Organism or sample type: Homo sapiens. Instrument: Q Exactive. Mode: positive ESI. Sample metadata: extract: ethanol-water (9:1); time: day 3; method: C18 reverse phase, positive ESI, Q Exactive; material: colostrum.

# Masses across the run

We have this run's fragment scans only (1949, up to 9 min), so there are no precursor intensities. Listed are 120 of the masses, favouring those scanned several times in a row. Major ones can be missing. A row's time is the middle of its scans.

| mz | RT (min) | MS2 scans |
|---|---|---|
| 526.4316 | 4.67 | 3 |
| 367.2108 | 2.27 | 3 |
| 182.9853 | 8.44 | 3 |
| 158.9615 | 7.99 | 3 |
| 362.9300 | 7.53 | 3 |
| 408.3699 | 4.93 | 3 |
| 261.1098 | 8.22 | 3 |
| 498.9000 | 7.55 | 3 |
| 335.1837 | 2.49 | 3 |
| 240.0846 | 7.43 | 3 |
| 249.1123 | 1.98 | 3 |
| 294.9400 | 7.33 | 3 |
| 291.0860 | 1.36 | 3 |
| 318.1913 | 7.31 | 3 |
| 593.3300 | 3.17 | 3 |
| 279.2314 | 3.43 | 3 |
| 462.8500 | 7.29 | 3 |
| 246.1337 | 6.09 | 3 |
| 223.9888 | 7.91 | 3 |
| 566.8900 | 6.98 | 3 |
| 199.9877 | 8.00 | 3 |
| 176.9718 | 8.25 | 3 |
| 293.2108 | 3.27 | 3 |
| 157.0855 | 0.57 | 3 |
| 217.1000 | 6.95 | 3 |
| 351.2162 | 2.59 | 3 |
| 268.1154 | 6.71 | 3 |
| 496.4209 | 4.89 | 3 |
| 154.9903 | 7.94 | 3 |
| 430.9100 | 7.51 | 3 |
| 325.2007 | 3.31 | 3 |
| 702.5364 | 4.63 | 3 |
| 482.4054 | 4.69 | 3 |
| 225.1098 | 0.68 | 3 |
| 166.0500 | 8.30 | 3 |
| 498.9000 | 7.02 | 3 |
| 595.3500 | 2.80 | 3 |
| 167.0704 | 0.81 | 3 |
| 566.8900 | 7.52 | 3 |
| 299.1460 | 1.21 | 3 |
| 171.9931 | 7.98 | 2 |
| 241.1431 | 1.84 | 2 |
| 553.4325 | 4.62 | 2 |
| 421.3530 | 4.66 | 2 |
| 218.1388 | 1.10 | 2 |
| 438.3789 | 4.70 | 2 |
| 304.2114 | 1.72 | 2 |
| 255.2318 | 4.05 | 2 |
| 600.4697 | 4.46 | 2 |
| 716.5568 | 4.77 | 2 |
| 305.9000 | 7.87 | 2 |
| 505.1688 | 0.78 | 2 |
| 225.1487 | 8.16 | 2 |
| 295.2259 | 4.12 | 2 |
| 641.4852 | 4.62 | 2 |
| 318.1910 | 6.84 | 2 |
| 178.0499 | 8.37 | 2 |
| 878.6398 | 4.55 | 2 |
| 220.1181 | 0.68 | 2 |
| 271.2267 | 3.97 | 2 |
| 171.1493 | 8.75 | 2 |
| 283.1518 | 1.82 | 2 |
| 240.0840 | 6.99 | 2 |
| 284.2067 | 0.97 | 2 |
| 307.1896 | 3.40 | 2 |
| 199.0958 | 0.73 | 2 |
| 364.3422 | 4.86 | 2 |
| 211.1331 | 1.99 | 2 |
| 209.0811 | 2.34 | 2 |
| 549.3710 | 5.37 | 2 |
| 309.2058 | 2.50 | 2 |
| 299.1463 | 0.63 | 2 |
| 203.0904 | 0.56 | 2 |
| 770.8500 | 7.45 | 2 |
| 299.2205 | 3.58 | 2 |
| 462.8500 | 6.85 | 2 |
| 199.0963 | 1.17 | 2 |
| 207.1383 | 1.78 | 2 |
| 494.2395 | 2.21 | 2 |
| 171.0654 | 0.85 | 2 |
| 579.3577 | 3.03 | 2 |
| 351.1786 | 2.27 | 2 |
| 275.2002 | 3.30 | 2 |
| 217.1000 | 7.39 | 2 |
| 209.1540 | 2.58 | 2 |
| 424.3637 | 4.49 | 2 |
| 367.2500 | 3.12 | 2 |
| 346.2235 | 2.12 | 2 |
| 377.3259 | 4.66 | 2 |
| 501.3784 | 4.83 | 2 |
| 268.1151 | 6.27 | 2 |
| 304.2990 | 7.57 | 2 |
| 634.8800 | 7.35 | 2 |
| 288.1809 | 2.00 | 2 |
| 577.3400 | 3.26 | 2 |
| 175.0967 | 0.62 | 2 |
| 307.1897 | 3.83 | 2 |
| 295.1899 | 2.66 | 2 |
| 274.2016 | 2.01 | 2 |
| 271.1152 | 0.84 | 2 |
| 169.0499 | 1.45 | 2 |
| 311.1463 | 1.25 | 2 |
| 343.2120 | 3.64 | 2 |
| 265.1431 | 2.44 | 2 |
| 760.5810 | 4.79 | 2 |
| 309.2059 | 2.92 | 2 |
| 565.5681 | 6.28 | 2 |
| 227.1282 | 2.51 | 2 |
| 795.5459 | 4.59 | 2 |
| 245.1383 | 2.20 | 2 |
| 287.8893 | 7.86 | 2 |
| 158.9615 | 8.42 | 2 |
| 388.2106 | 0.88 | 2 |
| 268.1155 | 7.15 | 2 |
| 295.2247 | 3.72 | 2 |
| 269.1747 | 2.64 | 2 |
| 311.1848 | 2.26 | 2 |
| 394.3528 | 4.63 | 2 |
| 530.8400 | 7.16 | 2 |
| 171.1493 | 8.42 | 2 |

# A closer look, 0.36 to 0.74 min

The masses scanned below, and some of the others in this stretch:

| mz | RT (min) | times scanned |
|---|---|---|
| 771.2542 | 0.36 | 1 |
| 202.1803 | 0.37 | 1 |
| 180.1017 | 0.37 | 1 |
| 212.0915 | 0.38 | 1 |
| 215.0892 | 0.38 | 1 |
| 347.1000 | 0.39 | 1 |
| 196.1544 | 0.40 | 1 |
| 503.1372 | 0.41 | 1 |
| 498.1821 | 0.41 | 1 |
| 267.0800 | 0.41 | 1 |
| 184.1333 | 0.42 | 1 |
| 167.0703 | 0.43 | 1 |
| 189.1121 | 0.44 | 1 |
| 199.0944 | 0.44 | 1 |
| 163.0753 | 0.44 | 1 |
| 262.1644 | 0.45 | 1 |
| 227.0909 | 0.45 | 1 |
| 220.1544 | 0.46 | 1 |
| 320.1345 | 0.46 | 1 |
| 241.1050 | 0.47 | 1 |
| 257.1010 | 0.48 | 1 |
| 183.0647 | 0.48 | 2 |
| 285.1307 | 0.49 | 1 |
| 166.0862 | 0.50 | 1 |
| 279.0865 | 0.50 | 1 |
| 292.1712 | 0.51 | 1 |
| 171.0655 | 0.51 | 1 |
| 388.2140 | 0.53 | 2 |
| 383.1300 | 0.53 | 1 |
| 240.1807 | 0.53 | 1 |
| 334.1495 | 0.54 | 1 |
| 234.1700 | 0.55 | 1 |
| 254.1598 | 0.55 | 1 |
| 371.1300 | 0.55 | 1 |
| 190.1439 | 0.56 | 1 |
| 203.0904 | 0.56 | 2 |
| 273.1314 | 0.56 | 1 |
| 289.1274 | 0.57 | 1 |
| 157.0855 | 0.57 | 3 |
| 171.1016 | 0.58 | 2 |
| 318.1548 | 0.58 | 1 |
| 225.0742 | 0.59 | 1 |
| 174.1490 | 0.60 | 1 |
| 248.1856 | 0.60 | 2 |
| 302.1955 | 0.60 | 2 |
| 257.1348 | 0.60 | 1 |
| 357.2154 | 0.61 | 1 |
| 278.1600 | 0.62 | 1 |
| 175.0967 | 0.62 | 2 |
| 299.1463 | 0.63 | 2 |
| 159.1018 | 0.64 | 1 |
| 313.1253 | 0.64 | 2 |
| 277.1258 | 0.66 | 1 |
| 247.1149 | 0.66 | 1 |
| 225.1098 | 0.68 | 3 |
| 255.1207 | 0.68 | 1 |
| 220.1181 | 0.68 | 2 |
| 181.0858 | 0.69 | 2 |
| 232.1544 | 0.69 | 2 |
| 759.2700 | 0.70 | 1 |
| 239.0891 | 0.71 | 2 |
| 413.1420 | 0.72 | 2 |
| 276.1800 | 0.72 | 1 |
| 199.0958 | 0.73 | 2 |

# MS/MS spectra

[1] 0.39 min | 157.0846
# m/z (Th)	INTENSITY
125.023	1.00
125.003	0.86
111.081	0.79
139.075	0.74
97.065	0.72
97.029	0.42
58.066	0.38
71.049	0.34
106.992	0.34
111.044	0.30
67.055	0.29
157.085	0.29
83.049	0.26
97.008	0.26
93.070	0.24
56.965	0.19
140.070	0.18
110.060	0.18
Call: Small ions: 93.070 C7H9+, 67.055 C5H7+. No confident formula. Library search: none.

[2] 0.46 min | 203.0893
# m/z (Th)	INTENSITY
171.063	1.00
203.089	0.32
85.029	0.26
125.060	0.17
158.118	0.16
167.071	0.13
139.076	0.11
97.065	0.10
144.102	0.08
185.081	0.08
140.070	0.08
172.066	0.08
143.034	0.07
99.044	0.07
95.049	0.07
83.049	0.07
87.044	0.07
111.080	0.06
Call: Likely formula C7H16O5 ([M+Na]+, ion C7H16NaO5+). A better scan would help confirm this. Confidence 0.90.
Assigned peaks:
- 83.049: C5H7O+
- 85.029: C4H5O2+
- 87.044: C4H7O2+
- 95.049: C6H7O+
- 97.065: C6H9O+
- 99.044: C5H7O2+
- 111.080: C7H11O+
- 125.060: C7H9O2+
- 171.063: C6H12NaO4+ (CH4O lost)
- 203.089: precursor
Possible structures for C7H16O5 [M+Na]+ (probability):
- 0.07 COC(CC(O)C(O)CO)OC (in silico)
- 0.04 COC(OC)C(O)C(O)C(C)O (in silico)
- 0.89 none of these

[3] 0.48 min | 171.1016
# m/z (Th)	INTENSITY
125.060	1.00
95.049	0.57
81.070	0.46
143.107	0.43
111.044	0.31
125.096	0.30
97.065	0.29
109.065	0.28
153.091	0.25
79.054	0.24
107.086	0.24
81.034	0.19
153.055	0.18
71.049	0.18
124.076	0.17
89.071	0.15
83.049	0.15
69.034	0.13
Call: Composition C9H15O3+; not identified further. Confidence 1.00.
Assigned peaks:
- 69.034: C4H5O+
- 71.049: C4H7O+
- 79.054: C6H7+ (C3H8O3 lost)
- 81.034: C5H5O+ (C4H10O2 lost)
- 81.070: C6H9+ (C3H6O3 lost)
- 83.049: C5H7O+ (C4H8O2 lost)
- 95.049: C6H7O+ (C3H8O2 lost)
- 97.065: C6H9O+ (C3H6O2 lost)
- 107.086: C8H11+ (CH2O2 + H2O lost)
- 109.065: C7H9O+ (C2H6O2 lost)
- 111.044: C6H7O2+ (C3H8O lost)
- 125.060: C7H9O2+ (C2H6O lost)
- 143.107: C8H15O2+ (CO lost)
- 153.091: C9H13O2+ (H2O lost)

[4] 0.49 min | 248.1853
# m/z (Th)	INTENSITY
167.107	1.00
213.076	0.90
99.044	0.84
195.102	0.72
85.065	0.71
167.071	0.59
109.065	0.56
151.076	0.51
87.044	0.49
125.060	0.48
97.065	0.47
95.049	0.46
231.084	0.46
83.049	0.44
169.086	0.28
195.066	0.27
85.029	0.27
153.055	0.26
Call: Ion formula probably C12H26NO4+. Confidence 0.59.
Assigned peaks:
- 83.049: C5H7O+
- 85.029: C4H5O2+
- 85.065: C5H9O+
- 87.044: C4H7O2+
- 95.049: C6H7O+
- 97.065: C6H9O+
- 99.044: C5H7O2+
- 109.065: C7H9O+
- 125.060: C7H9O2+
- 167.107: C10H15O2+

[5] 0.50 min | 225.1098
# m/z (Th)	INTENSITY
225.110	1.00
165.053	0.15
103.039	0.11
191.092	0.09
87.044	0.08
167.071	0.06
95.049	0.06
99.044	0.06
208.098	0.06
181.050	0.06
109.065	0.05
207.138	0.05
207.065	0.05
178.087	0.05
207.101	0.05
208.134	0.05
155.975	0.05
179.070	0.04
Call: Likely formula C10H18O4 ([M+Na]+, ion C10H18NaO4+). A better scan would help confirm this. Confidence 0.88.
Assigned peaks:
- 87.044: C4H7O2+
- 95.049: C6H7O+
- 99.044: C5H7O2+
- 103.039: C4H7O3+
- 109.065: C7H9O+
- 165.053: C7H10NaO3+ (C3H8O lost)
- 207.101: C10H16NaO3+ (H2O lost)
- 225.110: precursor

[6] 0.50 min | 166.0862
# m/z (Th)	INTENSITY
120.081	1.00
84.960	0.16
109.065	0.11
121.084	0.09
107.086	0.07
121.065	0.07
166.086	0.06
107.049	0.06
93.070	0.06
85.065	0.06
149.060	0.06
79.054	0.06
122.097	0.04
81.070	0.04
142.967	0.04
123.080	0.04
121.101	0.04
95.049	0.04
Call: Likely Phenylalanine, NC(Cc1ccccc1)C(=O)O (C9H11NO2, [M+H]+). Confidence 0.79.
Assigned peaks:
- 79.054: C6H7+ (*c1ccccc1)
- 81.070: C6H9+ (C3H3NO2 lost)
- 85.065: C5H9O+ (C4H3NO lost)
- 93.070: C7H9+ (*Cc1ccccc1)
- 107.049: C7H7O+ (C2H5NO lost)
- 107.086: C8H11+ (CHNO2 lost)
- 109.065: C7H9O+ (C2H3NO lost)
- 120.081: C8H10N+ phenylalanine immonium
- 121.065: C8H9O+ (CH3NO lost)
- 122.097: C8H12N+ (CO2 lost)
- 149.060: C9H9O2+ (NH3 lost)
- 166.086: precursor
Possible structures for C9H11NO2 [M+H]+ (probability):
- 0.79 Phenylalanine, NC(Cc1ccccc1)C(=O)O
- 0.21 none of these

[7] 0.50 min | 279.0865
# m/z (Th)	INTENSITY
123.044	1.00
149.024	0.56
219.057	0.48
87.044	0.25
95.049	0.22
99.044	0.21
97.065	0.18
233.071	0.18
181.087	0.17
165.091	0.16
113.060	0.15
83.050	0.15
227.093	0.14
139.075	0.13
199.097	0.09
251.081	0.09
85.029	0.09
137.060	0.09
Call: Small ions: 87.044 C4H7O2+, 85.029 C4H5O2+. No confident formula. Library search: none.

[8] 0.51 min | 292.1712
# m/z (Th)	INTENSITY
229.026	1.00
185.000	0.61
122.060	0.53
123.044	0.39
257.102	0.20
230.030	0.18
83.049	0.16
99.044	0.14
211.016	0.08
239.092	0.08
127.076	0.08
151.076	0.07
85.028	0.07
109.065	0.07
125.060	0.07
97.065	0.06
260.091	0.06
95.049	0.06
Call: Small ions: 85.028 C4H5O2+. No confident formula. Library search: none.

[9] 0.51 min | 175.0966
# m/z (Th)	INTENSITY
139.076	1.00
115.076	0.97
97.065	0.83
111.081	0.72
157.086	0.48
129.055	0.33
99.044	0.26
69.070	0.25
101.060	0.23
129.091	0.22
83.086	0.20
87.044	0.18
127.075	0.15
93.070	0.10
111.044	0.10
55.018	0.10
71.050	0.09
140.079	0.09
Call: Composition C8H15O4+; not identified further. Confidence 1.00.
Assigned peaks:
- 55.018: C3H3O+
- 69.070: C5H9+
- 71.050: C4H7O+
- 83.086: C6H11+ (C2H4O4 lost)
- 87.044: C4H7O2+ (C4H8O2 lost)
- 93.070: C7H9+
- 97.065: C6H9O+ (C2H6O3 lost)
- 99.044: C5H7O2+ (C3H8O2 lost)
- 101.060: C5H9O2+ (C3H6O2 lost)
- 111.044: C6H7O2+
- 111.081: C7H11O+ (CH2O2 + H2O lost)
- 115.076: C6H11O2+ (C2H4O2 lost)
- 127.075: C7H11O2+ (CH4O2 lost)
- 129.055: C6H9O3+ (C2H6O lost)
- 129.091: C7H13O2+ (CH2O2 lost)
- 139.076: C8H11O2+ (2 H2O lost)
- 157.086: C8H13O3+ (H2O lost)

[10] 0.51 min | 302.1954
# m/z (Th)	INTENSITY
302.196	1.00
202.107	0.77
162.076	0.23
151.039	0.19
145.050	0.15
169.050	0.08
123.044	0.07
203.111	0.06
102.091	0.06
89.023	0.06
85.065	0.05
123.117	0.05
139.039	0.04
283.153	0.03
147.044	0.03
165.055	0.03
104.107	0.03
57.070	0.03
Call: Ion formula probably C15H28NO5+. Confidence 0.56.
Assigned peaks:
- 57.070: C4H9+
- 85.065: C5H9O+
- 89.023: C3H5O3+
- 102.091: C5H12NO+
- 104.107: C5H14NO+
- 123.044: C7H7O2+
- 123.117: C9H15+
- 139.039: C7H7O3+
- 145.050: C6H9O4+
- 147.044: C9H7O2+
- 151.039: C8H7O3+
- 162.076: C6H12NO4+
- 165.055: C9H9O3+
- 202.107: C9H16NO4+
- 302.196: precursor
Possible structures for C15H27NO5 [M+H]+ (probability):
- 0.22 CC1(C)CC(O)CC(C)(C)N1CCOC(=O)CCC(=O)O
- 0.08 CC1(C)CC(O)CC(C)(C)N1CCOC(=O)CCOC=O
- 0.70 none of these

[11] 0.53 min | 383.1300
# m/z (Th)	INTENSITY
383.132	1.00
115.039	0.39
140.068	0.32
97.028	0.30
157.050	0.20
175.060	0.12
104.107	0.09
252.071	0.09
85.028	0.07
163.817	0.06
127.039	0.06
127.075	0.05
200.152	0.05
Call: Ion formula probably C16H24NaO9+. A better scan would help confirm this. Confidence 0.56.
Assigned peaks:
- 85.028: C4H5O2+
- 97.028: C5H5O2+
- 115.039: C5H7O3+
- 127.039: C6H7O3+
- 127.075: C7H11O2+
- 157.050: C7H9O4+
- 175.060: C7H11O5+
- 383.132: precursor

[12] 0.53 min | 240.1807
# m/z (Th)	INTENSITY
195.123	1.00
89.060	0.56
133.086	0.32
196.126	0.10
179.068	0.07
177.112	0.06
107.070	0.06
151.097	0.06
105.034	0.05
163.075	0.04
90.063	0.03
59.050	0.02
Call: Likely 3,6,9,12-Tetraoxatetradecan-1-ol, CCOCCOCCOCCOCCO (C10H22O5, [M+NH4]+). Confidence 0.73. Class: Organooxygen compounds.
Assigned peaks:
- 89.060: C4H9O2+
- 107.070: C4H11O3+ (*OCCOCCO)
- 151.097: C6H15O4+ (*OCCOCCOCCO)
- 177.112: C8H17O4+
- 195.123: C8H19O5+ (C2H7N lost)
Possible structures for C10H22O5 [M+NH4]+ (probability):
- 0.73 3,6,9,12-Tetraoxatetradecan-1-ol, CCOCCOCCOCCOCCO
- 0.27 none of these

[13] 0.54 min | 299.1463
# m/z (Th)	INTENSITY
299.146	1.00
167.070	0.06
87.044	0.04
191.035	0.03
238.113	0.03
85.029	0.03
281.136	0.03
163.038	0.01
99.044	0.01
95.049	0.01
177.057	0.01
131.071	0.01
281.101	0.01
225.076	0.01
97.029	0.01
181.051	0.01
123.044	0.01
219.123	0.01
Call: Likely formula C13H24O6 ([M+Na]+, ion C13H24NaO6+). A better scan would help confirm this. Confidence 0.71.
Assigned peaks:
- 85.029: C4H5O2+
- 87.044: C4H7O2+
- 95.049: C6H7O+
- 97.029: C5H5O2+
- 99.044: C5H7O2+
- 123.044: C7H7O2+
- 131.071: C6H11O3+
- 219.123: C10H19O5+ (C3H5NaO lost)
- 281.136: C13H22NaO5+ (H2O lost)
- 299.146: precursor

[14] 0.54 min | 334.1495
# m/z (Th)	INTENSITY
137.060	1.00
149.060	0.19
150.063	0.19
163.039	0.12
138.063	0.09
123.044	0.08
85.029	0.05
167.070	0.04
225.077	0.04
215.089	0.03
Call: [M+NH4]+ of C14H20O8; probably 2-Hydroxy-4-(2-hydroxyethyl)phenyl-beta-D-glucopyranoside, OCCc1ccc(OC2OC(CO)C(O)C(O)C2O)c(O)c1 or a near isomer. Confidence 0.77. Class: Organooxygen compounds.
Assigned peaks:
- 85.029: C4H5O2+
- 123.044: C7H7O2+
- 137.060: C8H9O2+
- 149.060: C9H9O2+
- 163.039: C9H7O3+
- 167.070: C9H11O3+
- 225.077: C11H13O5+

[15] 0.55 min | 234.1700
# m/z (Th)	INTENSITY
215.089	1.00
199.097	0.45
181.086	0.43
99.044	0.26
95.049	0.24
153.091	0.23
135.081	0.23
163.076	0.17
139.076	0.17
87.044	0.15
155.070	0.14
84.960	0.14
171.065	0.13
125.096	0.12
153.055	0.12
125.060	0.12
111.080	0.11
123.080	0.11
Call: Likely formula C11H20O4 ([M+NH4]+, ion C11H24NO4+).

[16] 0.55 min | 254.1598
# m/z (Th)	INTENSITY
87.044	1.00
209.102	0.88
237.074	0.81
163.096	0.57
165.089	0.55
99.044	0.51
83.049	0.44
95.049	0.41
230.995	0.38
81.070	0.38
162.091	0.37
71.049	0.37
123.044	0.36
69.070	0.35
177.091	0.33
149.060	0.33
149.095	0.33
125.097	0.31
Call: Ion formula probably C10H24NO6+. Confidence 0.68.
Assigned peaks:
- 69.070: C5H9+
- 71.049: C4H7O+
- 81.070: C6H9+
- 83.049: C5H7O+
- 87.044: C4H7O2+
- 95.049: C6H7O+
- 99.044: C5H7O2+
- 123.044: C7H7O2+
- 163.096: C7H15O4+ (C3H9NO2 lost)
- 209.102: C8H17O6+ (C2H7N lost)

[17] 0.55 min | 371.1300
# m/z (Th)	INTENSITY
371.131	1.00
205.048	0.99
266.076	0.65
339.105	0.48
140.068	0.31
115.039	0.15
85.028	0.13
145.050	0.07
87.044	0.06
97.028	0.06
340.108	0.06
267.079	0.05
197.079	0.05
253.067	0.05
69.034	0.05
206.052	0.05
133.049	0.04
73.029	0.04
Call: Losses from the precursor: CH4O to 339.105. Small ions: 115.039 C5H7O3+, 87.044 C4H7O2+, 85.028 C4H5O2+. No confident formula. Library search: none.

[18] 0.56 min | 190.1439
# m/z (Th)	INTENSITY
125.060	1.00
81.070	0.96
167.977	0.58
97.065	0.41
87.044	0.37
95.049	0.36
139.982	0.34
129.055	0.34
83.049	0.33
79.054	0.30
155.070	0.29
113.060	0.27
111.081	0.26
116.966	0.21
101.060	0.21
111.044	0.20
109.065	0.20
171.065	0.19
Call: Likely formula C9H16O3 ([M+NH4]+, ion C9H20NO3+). Confidence 0.90.
Assigned peaks:
- 79.054: C6H7+
- 81.070: C6H9+
- 83.049: C5H7O+
- 87.044: C4H7O2+
- 95.049: C6H7O+
- 97.065: C6H9O+
- 101.060: C5H9O2+ (C4H11NO lost)
- 109.065: C7H9O+
- 111.081: C7H11O+
- 113.060: C6H9O2+

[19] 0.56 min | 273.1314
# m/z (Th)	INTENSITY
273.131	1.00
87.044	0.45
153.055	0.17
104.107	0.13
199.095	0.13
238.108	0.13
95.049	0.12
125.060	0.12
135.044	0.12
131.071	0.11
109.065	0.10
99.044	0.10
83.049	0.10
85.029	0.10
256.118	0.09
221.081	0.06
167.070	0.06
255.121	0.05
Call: Ion formula probably C11H22NaO6+. Another ion of the same compound would help confirm this. Confidence 0.71.
Assigned peaks:
- 83.049: C5H7O+
- 85.029: C4H5O2+
- 87.044: C4H7O2+
- 95.049: C6H7O+
- 99.044: C5H7O2+
- 109.065: C7H9O+
- 125.060: C7H9O2+
- 131.071: C6H11O3+
- 135.044: C8H7O2+
- 153.055: C8H9O3+
- 167.070: C9H11O3+
- 199.095: C8H16NaO4+ (C3H6O2 lost)
- 255.121: C11H20NaO5+ (H2O lost)
- 273.131: precursor

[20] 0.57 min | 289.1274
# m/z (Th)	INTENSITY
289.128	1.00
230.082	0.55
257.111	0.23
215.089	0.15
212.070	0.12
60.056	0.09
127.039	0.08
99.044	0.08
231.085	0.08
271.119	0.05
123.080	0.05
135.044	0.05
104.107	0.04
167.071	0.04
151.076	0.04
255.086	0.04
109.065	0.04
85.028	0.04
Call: Small ions: 104.107 C5H14NO+, 85.028 C4H5O2+. No confident formula. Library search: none.

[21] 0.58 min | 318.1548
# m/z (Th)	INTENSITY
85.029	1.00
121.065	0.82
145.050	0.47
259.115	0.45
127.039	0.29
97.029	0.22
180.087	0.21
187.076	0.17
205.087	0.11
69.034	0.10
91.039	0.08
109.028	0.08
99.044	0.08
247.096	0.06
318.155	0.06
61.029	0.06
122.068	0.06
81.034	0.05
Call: Composition C14H24NO7+; not identified further. Confidence 1.00. Class: Organooxygen compounds.
Assigned peaks:
- 61.029: C2H5O2+
- 69.034: C4H5O+
- 81.034: C5H5O+
- 85.029: C4H5O2+
- 91.039: C3H7O3+
- 97.029: C5H5O2+
- 99.044: C5H7O2+
- 109.028: C6H5O2+
- 121.065: C8H9O+
- 127.039: C6H7O3+
- 145.050: C6H9O4+
- 180.087: C6H14NO5+
- 187.076: C12H11O2+
- 205.087: C12H13O3+
- 247.096: C14H15O4+
- 318.155: precursor

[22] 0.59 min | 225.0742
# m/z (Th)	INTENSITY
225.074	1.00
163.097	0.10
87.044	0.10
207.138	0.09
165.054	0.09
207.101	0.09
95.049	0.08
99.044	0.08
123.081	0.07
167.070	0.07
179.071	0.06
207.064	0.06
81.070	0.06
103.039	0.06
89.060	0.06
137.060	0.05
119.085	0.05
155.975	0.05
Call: Likely formula C9H14O5 ([M+Na]+, ion C9H14NaO5+). A better scan would help confirm this. Confidence 0.73.
Assigned peaks:
- 81.070: C6H9+
- 87.044: C4H7O2+
- 89.060: C4H9O2+
- 95.049: C6H7O+
- 99.044: C5H7O2+
- 103.039: C4H7O3+
- 137.060: C8H9O2+
- 165.054: C7H10NaO3+ (C2H4O2 lost)
- 167.070: C9H11O3+
- 207.064: C9H12NaO4+ (H2O lost)
- 225.074: precursor

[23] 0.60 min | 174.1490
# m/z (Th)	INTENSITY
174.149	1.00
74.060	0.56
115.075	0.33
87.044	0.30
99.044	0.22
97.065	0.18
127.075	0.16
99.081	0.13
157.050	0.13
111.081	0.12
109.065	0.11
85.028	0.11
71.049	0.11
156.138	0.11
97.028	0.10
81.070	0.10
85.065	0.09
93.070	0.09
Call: [M+H]+ of C9H19NO2; best candidate, uncertain: CC1(C)CC(O)CC(C)(C)N1O. Confidence 0.55.
Assigned peaks:
- 71.049: C4H7O+
- 74.060: C3H8NO+
- 81.070: C6H9+
- 85.028: C4H5O2+
- 85.065: C5H9O+ (C4H11NO lost)
- 87.044: C4H7O2+ (C5H13N lost)
- 93.070: C7H9+
- 97.065: C6H9O+
- 99.081: C6H11O+ (C3H9NO lost)
- 111.081: C7H11O+
- 115.075: C6H11O2+ (C3H9N lost)
- 156.138: C9H18NO+ (H2O lost)
- 174.149: precursor
Possible structures for C9H19NO2 [M+H]+ (probability):
- 0.55 CC1(C)CC(O)CC(C)(C)N1O
- 0.03 3,3,7,7-tetramethyloxazepan-5-ol, CC1(C)CC(O)CC(C)(C)ON1
- 0.42 none of these

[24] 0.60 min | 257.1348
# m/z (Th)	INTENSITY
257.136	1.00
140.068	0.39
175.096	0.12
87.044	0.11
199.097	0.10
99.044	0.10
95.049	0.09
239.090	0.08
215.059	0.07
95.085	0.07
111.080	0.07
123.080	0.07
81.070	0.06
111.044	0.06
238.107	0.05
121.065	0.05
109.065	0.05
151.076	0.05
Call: Small ions: 95.085 C7H11+, 87.044 C4H7O2+, 81.070 C6H9+. No confident formula. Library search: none.

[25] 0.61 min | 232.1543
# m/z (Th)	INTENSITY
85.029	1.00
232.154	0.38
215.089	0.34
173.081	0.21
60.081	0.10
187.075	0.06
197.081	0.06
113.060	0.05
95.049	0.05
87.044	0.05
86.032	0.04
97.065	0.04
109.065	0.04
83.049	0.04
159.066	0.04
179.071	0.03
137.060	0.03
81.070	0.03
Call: acylcarnitine; CAR 4:0; C11H21NO4; [M+H]+.
Assigned peaks:
- 60.081: C3H10N+
- 85.029: C4H5O2+
- 87.044: C4H7O2+
- 95.049: C6H7O+
- 97.065: C6H9O+
- 113.060: C6H9O2+
- 173.081: C8H13O4+ (C3H9N lost)
- 232.154: precursor

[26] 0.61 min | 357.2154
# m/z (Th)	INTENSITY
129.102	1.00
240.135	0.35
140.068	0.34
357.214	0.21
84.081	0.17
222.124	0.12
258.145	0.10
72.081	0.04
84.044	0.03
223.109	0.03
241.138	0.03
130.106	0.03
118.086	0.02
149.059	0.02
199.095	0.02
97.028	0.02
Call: Composition C16H29N4O5+; not identified further. Confidence 0.97.
Assigned peaks:
- 72.081: C4H10N+
- 84.081: C5H10N+
- 129.102: C6H13N2O+
- 140.068: C5H8N4O+•
- 222.124: C11H16N3O2+
- 240.135: C11H18N3O3+
- 258.145: C11H20N3O4+ (C5H9NO lost)
- 357.214: precursor
Possible structures (probability):
- 0.17 Glu-Lys-Val, CC(C)C(NC(=O)C(CCCCN)NC(=O)C(N)CCC(=O)O)C(=O)O as [M+H-H2O]+
- 0.11 CC(C)C(NC(=O)C(CCCCN)NC(=O)C1CCC(=O)N1)C(=O)O as [M+H]+ (in silico)
- 0.72 none of these

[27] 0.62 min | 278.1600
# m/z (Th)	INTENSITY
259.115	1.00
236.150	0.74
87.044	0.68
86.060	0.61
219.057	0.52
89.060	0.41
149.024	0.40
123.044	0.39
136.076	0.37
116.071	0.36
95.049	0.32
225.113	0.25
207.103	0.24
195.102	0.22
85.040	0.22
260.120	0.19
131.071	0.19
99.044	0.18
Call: Composition C12H24NO6+; not identified further. A better scan would help confirm this. Confidence 0.92.
Assigned peaks:
- 87.044: C4H7O2+
- 89.060: C4H9O2+
- 95.049: C6H7O+
- 99.044: C5H7O2+
- 123.044: C7H7O2+
- 131.071: C6H11O3+
- 149.024: C8H5O3+
- 195.102: C11H15O3+
- 207.103: C12H15O3+
- 225.113: C12H17O4+ (2 H2O + NH3 lost)
- 236.150: C10H22NO5+ (C2H2O lost)

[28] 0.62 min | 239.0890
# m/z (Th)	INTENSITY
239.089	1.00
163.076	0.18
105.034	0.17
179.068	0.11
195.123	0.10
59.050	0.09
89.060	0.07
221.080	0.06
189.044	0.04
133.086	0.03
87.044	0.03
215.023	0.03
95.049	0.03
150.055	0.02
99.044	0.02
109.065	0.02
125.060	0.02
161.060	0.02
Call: Ion formula probably C10H16NaO5+. A better scan would help confirm this. Confidence 0.76.
Assigned peaks:
- 59.050: C3H7O+
- 87.044: C4H7O2+
- 89.060: C4H9O2+
- 95.049: C6H7O+
- 99.044: C5H7O2+
- 105.034: C7H5O+
- 109.065: C7H9O+
- 125.060: C7H9O2+
- 161.060: C10H9O2+
- 163.076: C10H11O2+
- 179.068: C8H12NaO3+ (C2H4O2 lost)
- 221.080: C10H14NaO4+ (H2O lost)
- 239.089: precursor

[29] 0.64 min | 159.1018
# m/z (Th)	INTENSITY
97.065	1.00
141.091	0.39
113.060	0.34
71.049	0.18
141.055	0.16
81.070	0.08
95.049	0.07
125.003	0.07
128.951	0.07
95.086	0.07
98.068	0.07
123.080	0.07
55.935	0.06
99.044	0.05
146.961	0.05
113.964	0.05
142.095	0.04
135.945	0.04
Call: Likely formula C8H14O3 ([M+H]+, ion C8H15O3+). Confidence 0.86.
Assigned peaks:
- 71.049: C4H7O+ (C4H8O2 lost)
- 81.070: C6H9+ (C2H6O3 lost)
- 95.049: C6H7O+
- 95.086: C7H11+ (CH2O2 + H2O lost)
- 97.065: C6H9O+ (C2H6O2 lost)
- 99.044: C5H7O2+ (C3H8O lost)
- 113.060: C6H9O2+ (C2H6O lost)
- 141.091: C8H13O2+ (H2O lost)
Possible structures for C8H14O3 [M+H]+ (probability):
- 0.10 7-keto-n-caprylic acid, CC(=O)CCCCCC(=O)O
- 0.06 3-(oxan-3-yl)propanoic acid, O=C(O)CCC1CCCOC1
- 0.04 2-(2,5-dimethyloxolan-3-yl)acetic acid, CC1CC(CC(=O)O)C(C)O1
- 0.80 none of these

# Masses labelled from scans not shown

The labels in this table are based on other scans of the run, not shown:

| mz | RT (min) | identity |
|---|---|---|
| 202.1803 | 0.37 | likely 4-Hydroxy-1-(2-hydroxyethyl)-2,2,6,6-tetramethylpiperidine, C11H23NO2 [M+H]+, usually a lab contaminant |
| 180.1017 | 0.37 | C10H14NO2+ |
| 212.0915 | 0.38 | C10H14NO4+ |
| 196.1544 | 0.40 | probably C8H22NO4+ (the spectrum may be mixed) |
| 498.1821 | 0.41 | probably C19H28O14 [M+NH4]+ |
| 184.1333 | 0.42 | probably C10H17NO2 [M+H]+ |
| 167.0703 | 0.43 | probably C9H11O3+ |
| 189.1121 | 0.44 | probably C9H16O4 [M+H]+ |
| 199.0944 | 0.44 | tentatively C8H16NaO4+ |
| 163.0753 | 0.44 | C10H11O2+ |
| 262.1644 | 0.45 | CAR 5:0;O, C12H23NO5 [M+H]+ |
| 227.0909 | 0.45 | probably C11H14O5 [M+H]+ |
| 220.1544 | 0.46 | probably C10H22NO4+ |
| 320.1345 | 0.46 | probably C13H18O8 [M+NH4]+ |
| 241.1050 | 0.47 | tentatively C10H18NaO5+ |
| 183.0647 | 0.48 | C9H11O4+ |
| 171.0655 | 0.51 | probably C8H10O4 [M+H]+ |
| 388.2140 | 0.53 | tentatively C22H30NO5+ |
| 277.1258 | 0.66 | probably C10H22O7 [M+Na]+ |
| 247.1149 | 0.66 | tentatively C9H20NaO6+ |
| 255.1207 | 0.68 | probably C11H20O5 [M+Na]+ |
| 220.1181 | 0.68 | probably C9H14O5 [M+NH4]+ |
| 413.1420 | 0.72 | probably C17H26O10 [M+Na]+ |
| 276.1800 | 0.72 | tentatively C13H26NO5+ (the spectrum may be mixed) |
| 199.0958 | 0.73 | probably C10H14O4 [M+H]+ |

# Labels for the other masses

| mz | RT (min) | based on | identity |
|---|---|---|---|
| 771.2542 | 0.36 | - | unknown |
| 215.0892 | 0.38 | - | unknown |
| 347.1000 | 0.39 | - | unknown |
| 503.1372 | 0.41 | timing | probably [M+Na]+ of the molecule that gives 498.1821 (C19H28O14) |
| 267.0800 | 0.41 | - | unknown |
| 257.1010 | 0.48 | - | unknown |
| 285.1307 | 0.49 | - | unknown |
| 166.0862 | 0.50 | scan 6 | likely Phenylalanine, C9H11NO2 [M+H]+ |
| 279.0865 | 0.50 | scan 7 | unknown |
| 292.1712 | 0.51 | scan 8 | unknown |
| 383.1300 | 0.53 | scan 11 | tentatively C16H24NaO9+ |
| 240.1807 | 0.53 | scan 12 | likely 3,6,9,12-Tetraoxatetradecan-1-ol, C10H22O5 [M+NH4]+, usually a lab contaminant |
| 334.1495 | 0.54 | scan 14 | likely 2-Hydroxy-4-(2-hydroxyethyl)phenyl-beta-D-glucopyranoside or an isomer, C14H20O8 [M+NH4]+ |
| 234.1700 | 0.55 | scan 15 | probably C11H20O4 [M+NH4]+ |
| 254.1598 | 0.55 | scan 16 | tentatively C10H24NO6+ |
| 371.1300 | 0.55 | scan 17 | unknown |
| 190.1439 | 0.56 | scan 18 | probably C9H16O3 [M+NH4]+ |
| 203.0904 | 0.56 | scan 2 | probably C7H16O5 [M+Na]+ |
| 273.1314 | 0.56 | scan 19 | tentatively C11H22NaO6+ |
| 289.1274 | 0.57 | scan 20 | unknown |
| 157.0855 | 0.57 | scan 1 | unknown |
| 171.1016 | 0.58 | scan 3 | C9H15O3+ |
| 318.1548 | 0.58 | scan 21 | C14H24NO7+ |
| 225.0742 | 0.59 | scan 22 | probably C9H14O5 [M+Na]+ |
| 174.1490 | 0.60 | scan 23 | tentatively CC1(C)CC(O)CC(C)(C)N1O, C9H19NO2 [M+H]+ |
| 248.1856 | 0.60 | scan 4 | tentatively C12H26NO4+ |
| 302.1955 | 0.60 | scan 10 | tentatively C15H28NO5+ |
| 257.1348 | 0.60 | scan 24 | unknown |
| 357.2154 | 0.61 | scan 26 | C16H29N4O5+ |
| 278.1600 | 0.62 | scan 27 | probably C12H24NO6+ |
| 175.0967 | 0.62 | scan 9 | C8H15O4+ |
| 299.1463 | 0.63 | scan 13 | probably C13H24O6 [M+Na]+ |
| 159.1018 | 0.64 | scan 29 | probably C8H14O3 [M+H]+ |
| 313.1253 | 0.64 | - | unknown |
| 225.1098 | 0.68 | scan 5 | probably C10H18O4 [M+Na]+ |
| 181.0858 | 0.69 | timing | probably [M+H-H2O]+ of the molecule that gives 199.0958 (C10H14O4) |
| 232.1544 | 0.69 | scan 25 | CAR 4:0, C11H21NO4 [M+H]+ |
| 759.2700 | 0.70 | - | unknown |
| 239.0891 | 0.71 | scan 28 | tentatively C10H16NaO5+ |

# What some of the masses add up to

- At 0.41 min, 2 masses probably come from one molecule, C19H28O14: 498.1821 [M+NH4]+ and 503.1372 [M+Na]+.
- At 0.73 min, 2 masses probably come from one molecule, C10H14O4: 199.0958 [M+H]+ and 181.0858 [M+H-H2O]+.